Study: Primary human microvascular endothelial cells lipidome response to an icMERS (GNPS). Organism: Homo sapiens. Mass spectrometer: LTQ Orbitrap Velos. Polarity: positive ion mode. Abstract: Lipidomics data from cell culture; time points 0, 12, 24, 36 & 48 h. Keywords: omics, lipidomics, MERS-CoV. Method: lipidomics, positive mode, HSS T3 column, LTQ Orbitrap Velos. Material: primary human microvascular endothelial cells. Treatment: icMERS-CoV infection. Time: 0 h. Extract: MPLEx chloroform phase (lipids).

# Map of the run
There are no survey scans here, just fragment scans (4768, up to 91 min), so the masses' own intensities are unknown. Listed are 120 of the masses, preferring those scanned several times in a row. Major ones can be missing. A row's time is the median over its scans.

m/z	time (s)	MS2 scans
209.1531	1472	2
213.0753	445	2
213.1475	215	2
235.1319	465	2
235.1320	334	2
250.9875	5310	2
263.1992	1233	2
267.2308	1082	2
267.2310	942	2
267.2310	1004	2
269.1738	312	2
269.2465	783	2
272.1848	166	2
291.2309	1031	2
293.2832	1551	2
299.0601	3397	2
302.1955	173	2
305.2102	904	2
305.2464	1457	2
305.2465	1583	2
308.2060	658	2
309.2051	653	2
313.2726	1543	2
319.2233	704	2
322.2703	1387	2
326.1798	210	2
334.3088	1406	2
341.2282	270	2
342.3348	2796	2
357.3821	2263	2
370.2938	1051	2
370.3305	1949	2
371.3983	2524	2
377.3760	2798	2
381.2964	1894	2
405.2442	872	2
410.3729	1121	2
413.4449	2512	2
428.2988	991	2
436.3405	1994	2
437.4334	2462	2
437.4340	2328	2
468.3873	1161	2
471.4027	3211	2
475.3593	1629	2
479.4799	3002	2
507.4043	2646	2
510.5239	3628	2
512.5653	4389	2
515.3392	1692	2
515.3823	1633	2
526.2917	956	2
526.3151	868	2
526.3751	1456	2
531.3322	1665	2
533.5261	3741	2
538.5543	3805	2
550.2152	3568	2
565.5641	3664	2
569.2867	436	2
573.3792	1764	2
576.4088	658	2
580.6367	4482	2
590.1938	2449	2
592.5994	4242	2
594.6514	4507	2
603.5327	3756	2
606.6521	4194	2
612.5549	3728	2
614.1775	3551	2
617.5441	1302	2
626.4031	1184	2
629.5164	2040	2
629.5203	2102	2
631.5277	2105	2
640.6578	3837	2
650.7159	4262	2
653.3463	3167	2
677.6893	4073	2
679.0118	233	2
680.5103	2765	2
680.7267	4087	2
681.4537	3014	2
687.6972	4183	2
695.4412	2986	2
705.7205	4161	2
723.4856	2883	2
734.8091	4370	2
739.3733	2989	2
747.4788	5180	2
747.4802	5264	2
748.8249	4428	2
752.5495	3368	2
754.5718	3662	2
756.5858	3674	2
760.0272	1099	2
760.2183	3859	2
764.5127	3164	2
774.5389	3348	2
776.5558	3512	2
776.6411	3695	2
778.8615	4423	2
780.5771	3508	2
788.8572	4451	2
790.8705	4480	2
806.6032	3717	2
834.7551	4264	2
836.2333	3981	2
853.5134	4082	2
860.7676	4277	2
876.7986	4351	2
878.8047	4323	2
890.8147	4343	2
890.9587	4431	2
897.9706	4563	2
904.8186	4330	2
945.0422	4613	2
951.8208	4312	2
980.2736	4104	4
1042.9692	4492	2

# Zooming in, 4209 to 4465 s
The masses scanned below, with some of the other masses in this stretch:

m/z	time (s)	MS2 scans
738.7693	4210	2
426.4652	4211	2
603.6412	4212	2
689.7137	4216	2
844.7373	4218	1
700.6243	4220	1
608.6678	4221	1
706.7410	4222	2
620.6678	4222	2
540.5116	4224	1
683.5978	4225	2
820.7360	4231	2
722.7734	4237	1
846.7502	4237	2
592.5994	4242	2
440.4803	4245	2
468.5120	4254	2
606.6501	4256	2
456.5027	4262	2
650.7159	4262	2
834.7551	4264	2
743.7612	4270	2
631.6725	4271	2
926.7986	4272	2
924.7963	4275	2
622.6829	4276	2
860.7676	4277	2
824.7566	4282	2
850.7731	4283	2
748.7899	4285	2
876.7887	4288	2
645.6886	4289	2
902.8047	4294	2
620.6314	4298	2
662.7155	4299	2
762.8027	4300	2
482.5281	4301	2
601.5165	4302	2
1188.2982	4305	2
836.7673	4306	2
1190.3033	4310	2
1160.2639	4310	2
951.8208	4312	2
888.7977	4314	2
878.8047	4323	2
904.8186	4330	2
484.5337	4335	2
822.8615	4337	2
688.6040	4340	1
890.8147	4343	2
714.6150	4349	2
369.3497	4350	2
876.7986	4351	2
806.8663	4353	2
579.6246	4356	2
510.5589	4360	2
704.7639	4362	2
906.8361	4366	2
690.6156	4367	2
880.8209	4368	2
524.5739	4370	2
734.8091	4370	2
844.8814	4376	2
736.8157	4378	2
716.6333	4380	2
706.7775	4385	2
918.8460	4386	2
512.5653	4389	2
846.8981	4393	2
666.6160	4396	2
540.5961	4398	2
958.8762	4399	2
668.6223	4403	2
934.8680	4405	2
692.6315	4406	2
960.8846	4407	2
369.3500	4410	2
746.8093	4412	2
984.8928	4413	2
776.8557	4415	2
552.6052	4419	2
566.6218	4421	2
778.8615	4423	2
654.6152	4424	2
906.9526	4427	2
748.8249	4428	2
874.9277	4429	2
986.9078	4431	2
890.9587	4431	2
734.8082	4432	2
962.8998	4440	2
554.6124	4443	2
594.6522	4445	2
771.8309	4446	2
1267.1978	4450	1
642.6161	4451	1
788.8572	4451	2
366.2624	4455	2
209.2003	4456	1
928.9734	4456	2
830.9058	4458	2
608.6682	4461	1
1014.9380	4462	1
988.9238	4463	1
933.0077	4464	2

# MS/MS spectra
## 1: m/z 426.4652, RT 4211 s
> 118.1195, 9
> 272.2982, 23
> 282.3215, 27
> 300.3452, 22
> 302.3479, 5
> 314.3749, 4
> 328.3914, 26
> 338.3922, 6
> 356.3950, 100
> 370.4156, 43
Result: Ion formula C28H60NO+; adduct and structure open. A better scan would help confirm this. Some main peaks are unassigned, so the spectrum may be mixed.

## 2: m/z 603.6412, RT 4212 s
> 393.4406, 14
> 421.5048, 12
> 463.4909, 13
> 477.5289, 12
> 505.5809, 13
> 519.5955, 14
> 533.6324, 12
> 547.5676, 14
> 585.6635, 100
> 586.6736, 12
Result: Best ion formula, uncertain: C42H83O+. A better scan would help confirm this.

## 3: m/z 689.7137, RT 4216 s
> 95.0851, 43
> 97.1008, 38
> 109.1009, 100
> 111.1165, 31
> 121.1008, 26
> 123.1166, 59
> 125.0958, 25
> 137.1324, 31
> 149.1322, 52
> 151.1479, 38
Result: Tentative formulas, best first: C47H93O2+ 0.89. Top candidate: [M+H]+ of C47H92O2. If C47H93O2+: fragment formulas: 151.1479 C11H19+, 149.1322 C11H17+, 137.1324 C10H17+, 125.0958 C8H13O+, 123.1166 C9H15+, 121.1008 C9H13+, 111.1165 C8H15+, 109.1009 C8H13+, 97.1008 C7H13+, 95.0851 C7H11+.

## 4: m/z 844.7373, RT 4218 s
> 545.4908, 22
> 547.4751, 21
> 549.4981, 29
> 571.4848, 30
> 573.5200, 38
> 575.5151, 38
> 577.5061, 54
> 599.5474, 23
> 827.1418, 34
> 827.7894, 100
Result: Best ion formula, uncertain: C53H98NO6+.

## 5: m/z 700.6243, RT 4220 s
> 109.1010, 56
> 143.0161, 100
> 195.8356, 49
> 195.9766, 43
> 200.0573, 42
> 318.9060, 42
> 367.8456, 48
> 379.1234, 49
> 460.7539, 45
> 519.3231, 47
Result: Best ion formula, uncertain: C42H86NO4S+.

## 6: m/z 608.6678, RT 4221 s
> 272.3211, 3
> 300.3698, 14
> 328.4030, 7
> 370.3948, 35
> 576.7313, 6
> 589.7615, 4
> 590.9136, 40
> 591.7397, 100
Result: Best ion formula, uncertain: C41H86NO+. A better scan would help confirm this.

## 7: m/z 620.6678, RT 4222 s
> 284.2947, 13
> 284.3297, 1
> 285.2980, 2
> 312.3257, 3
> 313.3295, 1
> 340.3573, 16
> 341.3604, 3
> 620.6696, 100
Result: Best ion formula, uncertain: C42H86NO+.
Annotated peaks: 284.2947 C18H38NO+; 284.3297 C19H42N+; 312.3257 C20H42NO+; 340.3573 C22H46NO+; 620.6696 C42H86NO+ (precursor)

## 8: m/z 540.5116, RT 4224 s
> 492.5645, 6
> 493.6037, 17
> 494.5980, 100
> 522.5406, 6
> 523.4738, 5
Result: Reads as inorganic or metal-containing ion.

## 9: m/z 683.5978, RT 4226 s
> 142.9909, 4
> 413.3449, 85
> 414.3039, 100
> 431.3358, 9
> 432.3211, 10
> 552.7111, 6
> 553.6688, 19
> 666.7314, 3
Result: Best ion formula, uncertain: C42H83O4S+. A better scan would help confirm this. Some main peaks are unassigned, so the spectrum may be mixed.

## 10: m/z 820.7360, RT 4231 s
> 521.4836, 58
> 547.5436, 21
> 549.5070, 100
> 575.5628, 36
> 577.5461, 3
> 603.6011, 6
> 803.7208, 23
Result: Best ion formula, uncertain: C51H98NO6+.

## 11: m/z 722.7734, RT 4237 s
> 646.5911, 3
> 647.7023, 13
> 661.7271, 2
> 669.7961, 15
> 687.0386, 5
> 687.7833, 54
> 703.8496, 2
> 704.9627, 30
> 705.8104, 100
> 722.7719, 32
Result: Best ion formula, uncertain: C48H100NO2+. A better scan would help confirm this. Some main peaks are unassigned, so the spectrum may be mixed.

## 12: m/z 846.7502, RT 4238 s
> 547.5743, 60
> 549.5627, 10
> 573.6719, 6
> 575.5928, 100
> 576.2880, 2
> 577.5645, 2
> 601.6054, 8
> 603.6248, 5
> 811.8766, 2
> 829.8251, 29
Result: Ion formula C53H100NO6+; adduct and structure open. A better scan would help confirm this.

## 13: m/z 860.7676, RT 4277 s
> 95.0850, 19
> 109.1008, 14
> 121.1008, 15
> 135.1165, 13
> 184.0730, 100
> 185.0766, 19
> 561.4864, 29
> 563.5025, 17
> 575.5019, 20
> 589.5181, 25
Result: By mass alone: 135.1165 C10H15+, 121.1008 C9H13+, 109.1008 C8H13+, 95.0850 C7H11+.

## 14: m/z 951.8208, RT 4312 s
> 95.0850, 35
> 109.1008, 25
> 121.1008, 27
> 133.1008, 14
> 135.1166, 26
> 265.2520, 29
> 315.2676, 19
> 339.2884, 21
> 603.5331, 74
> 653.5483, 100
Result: By mass alone: 135.1166 C10H15+, 133.1008 C10H13+, 121.1008 C9H13+, 109.1008 C8H13+, 95.0850 C7H11+.

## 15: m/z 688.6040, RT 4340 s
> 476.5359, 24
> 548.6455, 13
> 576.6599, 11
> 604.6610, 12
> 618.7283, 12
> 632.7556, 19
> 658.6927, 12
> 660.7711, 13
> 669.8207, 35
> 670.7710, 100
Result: Reads as inorganic or metal-containing ion.

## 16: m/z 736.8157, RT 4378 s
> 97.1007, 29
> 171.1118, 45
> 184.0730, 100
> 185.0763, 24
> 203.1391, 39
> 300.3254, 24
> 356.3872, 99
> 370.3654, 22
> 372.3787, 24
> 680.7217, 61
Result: By mass alone: 97.1007 C7H13+.

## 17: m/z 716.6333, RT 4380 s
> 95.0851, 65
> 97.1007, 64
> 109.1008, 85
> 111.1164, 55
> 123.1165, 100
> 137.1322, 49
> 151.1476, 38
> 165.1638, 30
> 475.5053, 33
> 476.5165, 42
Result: Best ion formula, uncertain: C49H82NO2+. A better scan would help confirm this.
Annotated peaks: 95.0851 C7H11+; 97.1007 C7H13+; 109.1008 C8H13+; 111.1164 C8H15+; 123.1165 C9H15+; 137.1322 C10H17+; 151.1476 C11H19+; 165.1638 C12H21+; 476.5165 C33H66N+

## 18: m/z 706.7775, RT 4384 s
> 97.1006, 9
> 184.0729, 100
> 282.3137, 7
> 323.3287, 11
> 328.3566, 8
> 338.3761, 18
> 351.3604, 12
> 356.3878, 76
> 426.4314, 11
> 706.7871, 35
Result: By mass alone: 97.1006 C7H13+.

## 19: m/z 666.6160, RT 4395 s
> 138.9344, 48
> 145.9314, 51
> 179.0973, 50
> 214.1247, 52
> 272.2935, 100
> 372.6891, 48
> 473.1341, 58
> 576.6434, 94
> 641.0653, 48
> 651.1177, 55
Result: Ion formula C45H80NO2+; adduct and structure open. A better scan would help confirm this.

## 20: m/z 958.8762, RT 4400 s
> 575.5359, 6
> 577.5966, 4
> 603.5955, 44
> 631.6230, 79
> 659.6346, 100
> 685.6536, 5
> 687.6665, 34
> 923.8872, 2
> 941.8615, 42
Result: Ion formula C61H116NO6+; adduct and structure open.

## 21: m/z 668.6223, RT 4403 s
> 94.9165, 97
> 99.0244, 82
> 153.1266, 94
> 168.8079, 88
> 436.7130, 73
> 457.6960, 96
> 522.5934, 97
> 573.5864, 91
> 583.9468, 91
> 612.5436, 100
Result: Reads as inorganic or metal-containing ion.

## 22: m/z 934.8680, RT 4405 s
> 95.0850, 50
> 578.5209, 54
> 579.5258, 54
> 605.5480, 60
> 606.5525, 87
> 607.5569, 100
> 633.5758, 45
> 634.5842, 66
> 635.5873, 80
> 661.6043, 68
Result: Best ion formula, uncertain: C59H114NO6+. What was isolated is the M+2 isotope of that ion.

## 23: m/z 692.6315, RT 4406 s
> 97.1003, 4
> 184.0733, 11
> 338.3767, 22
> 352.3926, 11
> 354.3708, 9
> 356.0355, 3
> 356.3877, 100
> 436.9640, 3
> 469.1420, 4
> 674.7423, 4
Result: Ion formula C47H82NO2+; adduct and structure open. A better scan would help confirm this.
Annotated peaks: 97.1003 C7H13+; 338.3767 C23H48N+; 352.3926 C24H50N+; 354.3708 C23H48NO+; 356.3877 C23H50NO+

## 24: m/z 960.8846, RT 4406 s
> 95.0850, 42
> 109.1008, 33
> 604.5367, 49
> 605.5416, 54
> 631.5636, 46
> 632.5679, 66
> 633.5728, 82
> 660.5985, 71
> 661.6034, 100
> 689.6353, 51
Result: Ion formula C61H116NO6+; adduct and structure open. What was isolated is the M+2 isotope of that ion.

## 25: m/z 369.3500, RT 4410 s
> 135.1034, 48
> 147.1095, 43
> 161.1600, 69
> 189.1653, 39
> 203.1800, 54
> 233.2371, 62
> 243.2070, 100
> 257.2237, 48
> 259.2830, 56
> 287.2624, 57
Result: Ion formula C27H45+; adduct and structure open. A better scan would help confirm this. Some main peaks are unassigned, so the spectrum may be mixed.

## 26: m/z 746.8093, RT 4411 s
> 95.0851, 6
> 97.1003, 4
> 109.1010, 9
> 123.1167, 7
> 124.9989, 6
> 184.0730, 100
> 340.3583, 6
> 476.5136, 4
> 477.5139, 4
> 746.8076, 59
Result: By mass alone: 123.1167 C9H15+, 109.1010 C8H13+, 95.0851 C7H11+.

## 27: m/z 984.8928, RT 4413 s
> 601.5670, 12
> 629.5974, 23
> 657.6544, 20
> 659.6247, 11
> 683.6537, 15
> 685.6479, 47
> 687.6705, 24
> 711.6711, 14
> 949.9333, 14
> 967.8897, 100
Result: Ion formula C63H118NO6+; adduct and structure open. Likely class: Glycerolipids. A better scan would help confirm this.
Annotated peaks: 657.6544 C45H85O2+; 683.6537 C43H87O5+; 685.6479 C46H85O3+; 967.8897 C63H117NO5+•

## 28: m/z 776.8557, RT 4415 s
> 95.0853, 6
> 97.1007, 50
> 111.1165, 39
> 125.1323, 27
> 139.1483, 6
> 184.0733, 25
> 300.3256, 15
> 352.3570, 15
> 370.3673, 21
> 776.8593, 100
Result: By mass alone: 139.1483 C10H19+, 125.1323 C9H17+, 111.1165 C8H15+, 97.1007 C7H13+, 95.0853 C7H11+.

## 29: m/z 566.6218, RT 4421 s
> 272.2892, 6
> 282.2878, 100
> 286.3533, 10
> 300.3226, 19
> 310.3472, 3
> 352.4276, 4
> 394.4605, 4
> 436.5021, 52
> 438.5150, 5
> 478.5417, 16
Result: Ion formula C38H80NO+; adduct and structure open. A better scan would help confirm this.

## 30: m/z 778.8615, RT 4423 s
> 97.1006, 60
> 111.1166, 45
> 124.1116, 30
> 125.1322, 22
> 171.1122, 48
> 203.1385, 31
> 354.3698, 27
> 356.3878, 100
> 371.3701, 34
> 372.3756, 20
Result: By mass alone: 171.1122 C8H15N2O2+, 125.1322 C9H17+, 124.1116 C8H14N+, 111.1166 C8H15+, 97.1006 C7H13+.

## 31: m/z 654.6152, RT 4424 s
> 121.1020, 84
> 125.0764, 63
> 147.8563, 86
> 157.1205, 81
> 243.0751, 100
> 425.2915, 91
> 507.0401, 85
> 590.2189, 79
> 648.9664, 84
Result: Best ion formula, uncertain: C44H80NO2+. A better scan would help confirm this.

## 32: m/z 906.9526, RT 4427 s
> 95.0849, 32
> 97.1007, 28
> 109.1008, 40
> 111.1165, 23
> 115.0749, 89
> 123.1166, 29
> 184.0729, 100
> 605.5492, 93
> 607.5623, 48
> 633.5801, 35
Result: By mass alone: 123.1166 C9H15+, 115.0749 C6H11O2+, 111.1165 C8H15+, 109.1008 C8H13+, 97.1007 C7H13+, 95.0849 C7H11+.

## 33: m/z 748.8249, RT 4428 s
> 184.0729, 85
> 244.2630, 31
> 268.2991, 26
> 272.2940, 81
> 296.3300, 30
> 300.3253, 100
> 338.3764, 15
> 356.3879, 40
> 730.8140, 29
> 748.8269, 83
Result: Losses from the precursor: H2O to 730.8140.

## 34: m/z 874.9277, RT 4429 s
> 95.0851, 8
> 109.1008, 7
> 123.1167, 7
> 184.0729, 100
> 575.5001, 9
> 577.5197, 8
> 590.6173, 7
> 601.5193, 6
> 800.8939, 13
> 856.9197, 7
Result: By mass alone: 123.1167 C9H15+, 109.1008 C8H13+, 95.0851 C7H11+.

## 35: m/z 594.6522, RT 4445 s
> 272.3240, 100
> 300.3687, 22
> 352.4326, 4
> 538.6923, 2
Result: Best ion formula, uncertain: C40H84NO+. Some main peaks are unassigned, so the spectrum may be mixed.

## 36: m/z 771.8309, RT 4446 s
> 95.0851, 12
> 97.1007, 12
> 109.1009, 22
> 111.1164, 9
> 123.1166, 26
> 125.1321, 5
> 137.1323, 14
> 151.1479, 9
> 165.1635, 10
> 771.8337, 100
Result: By mass alone: 165.1635 C12H21+, 151.1479 C11H19+, 137.1323 C10H17+, 125.1321 C9H17+, 123.1166 C9H15+, 111.1164 C8H15+, 109.1009 C8H13+, 97.1007 C7H13+, 95.0851 C7H11+.

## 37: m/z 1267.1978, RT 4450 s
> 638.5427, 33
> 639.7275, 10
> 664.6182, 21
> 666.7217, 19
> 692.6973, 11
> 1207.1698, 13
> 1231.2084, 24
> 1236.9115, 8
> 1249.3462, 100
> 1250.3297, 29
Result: Best ion formula, uncertain: C86H156NO4+. This ion alone may not settle the call. Some main peaks are unassigned, so the spectrum may be mixed.

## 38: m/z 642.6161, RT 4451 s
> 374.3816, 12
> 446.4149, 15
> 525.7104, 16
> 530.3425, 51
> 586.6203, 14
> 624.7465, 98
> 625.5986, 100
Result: Best ion formula, uncertain: C43H80NO2+.

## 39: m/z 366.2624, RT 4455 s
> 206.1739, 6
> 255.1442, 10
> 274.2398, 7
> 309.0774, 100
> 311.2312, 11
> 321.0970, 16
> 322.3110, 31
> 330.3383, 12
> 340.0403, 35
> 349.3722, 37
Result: Best ion formula, uncertain: C21H36NO4+.

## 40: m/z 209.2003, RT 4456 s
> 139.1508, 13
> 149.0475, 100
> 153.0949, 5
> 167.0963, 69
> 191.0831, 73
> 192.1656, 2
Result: Ion formula C13H25N2+; adduct and structure open. A better scan would help confirm this. Some main peaks are unassigned, so the spectrum may be mixed.

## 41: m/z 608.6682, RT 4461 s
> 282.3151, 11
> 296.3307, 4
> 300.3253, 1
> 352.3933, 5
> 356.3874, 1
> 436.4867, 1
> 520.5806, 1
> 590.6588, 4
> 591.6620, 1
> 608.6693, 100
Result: Best ion formula, uncertain: C41H86NO+. A better scan would help confirm this.
Annotated peaks: 282.3151 C19H40N+; 296.3307 C20H42N+; 300.3253 C19H42NO+; 352.3933 C24H50N+; 356.3874 C23H50NO+; 436.4867 C30H62N+; 520.5806 C36H74N+; 590.6588 C41H84N+; 608.6693 C41H86NO+ (precursor)

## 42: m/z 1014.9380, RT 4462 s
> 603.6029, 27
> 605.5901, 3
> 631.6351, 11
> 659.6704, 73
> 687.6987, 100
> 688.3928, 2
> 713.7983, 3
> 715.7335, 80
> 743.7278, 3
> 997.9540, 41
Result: Best ion formula, uncertain: C65H124NO6+.
Annotated peaks: 631.6351 C43H83O2+; 659.6704 C45H87O2+; 687.6987 C47H91O2+; 715.7335 C49H95O2+

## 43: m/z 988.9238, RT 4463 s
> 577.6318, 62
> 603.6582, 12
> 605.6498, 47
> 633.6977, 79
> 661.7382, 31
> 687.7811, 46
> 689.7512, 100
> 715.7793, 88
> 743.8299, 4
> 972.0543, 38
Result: Likely formula C63H118O6 ([M+NH4]+, ion C63H122NO6+).

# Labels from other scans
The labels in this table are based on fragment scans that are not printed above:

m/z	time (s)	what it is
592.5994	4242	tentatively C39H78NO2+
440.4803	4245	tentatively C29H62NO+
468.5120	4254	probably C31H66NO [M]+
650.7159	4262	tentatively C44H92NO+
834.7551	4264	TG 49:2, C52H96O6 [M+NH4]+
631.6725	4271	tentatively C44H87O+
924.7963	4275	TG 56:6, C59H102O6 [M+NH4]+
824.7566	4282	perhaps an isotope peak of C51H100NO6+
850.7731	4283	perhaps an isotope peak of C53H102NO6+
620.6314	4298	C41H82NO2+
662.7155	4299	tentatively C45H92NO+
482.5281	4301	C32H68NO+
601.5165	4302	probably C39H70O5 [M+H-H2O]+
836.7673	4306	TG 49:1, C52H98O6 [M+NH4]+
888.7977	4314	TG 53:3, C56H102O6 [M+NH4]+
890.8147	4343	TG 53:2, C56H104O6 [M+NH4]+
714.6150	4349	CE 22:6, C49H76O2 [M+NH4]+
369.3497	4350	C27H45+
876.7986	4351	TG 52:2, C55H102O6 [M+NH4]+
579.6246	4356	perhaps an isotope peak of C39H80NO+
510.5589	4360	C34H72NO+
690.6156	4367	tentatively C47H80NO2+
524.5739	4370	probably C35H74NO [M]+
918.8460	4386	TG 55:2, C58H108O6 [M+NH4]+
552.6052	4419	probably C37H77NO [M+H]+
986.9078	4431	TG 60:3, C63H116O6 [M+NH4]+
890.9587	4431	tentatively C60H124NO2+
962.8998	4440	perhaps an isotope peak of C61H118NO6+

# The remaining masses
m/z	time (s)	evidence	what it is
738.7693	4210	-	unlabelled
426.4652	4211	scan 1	probably C28H60NO+ (the spectrum may be mixed)
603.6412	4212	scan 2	tentatively C42H83O+
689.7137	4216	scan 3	unlabelled
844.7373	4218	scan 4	tentatively C53H98NO6+
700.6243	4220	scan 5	tentatively C42H86NO4S+
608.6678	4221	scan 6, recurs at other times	tentatively C41H86NO+ (perhaps background, or a peak's tail)
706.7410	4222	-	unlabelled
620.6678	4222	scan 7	tentatively C42H86NO+
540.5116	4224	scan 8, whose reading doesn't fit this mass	unlabelled
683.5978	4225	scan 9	tentatively C42H83O4S+ (the spectrum may be mixed)
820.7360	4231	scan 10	tentatively C51H98NO6+
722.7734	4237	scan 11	tentatively C48H100NO2+ (the spectrum may be mixed)
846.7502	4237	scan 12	probably C53H100NO6+
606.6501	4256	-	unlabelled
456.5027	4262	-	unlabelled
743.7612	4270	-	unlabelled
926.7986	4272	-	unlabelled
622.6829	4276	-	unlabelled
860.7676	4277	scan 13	unlabelled
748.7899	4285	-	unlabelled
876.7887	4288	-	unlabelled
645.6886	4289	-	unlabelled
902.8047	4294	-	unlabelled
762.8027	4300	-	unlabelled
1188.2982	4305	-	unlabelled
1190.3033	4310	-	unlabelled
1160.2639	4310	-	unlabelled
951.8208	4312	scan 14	unlabelled
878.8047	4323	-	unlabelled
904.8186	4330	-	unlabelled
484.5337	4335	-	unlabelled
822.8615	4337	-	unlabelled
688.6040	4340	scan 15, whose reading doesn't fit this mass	unlabelled
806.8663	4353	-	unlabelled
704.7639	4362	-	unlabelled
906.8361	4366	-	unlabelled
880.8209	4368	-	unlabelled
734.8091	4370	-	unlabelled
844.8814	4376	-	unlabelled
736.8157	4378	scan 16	unlabelled
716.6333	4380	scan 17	tentatively C49H82NO2+
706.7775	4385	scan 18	unlabelled
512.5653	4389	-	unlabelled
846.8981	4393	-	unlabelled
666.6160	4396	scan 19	probably C45H80NO2+
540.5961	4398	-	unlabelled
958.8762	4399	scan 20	probably C61H116NO6+
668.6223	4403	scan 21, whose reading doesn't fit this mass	unlabelled
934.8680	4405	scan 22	perhaps an isotope peak of C59H114NO6+
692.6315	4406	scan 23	probably C47H82NO2+
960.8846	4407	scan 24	perhaps an isotope peak of C61H116NO6+
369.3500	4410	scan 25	probably C27H45+ (the spectrum may be mixed)
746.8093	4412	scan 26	unlabelled
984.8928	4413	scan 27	probably C63H118NO6+
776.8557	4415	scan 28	unlabelled
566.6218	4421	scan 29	probably C38H80NO+
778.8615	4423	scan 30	unlabelled
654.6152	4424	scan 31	tentatively C44H80NO2+
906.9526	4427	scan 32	unlabelled
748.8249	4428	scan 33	unlabelled
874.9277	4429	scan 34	unlabelled
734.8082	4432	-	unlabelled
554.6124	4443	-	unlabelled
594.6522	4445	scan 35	tentatively C40H84NO+ (the spectrum may be mixed)
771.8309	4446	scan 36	unlabelled
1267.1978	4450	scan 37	tentatively C86H156NO4+ (the spectrum may be mixed)
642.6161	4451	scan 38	tentatively C43H80NO2+
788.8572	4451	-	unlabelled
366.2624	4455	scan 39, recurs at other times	tentatively C21H36NO4+ (perhaps background, or a peak's tail)
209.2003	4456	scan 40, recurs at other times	probably C13H25N2+ (the spectrum may be mixed) (perhaps background, or a peak's tail)
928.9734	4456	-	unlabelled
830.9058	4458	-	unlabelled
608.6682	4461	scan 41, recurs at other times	tentatively C41H86NO+ (perhaps background, or a peak's tail)
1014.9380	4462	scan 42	tentatively C65H124NO6+
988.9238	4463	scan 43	probably C63H118O6 [M+NH4]+
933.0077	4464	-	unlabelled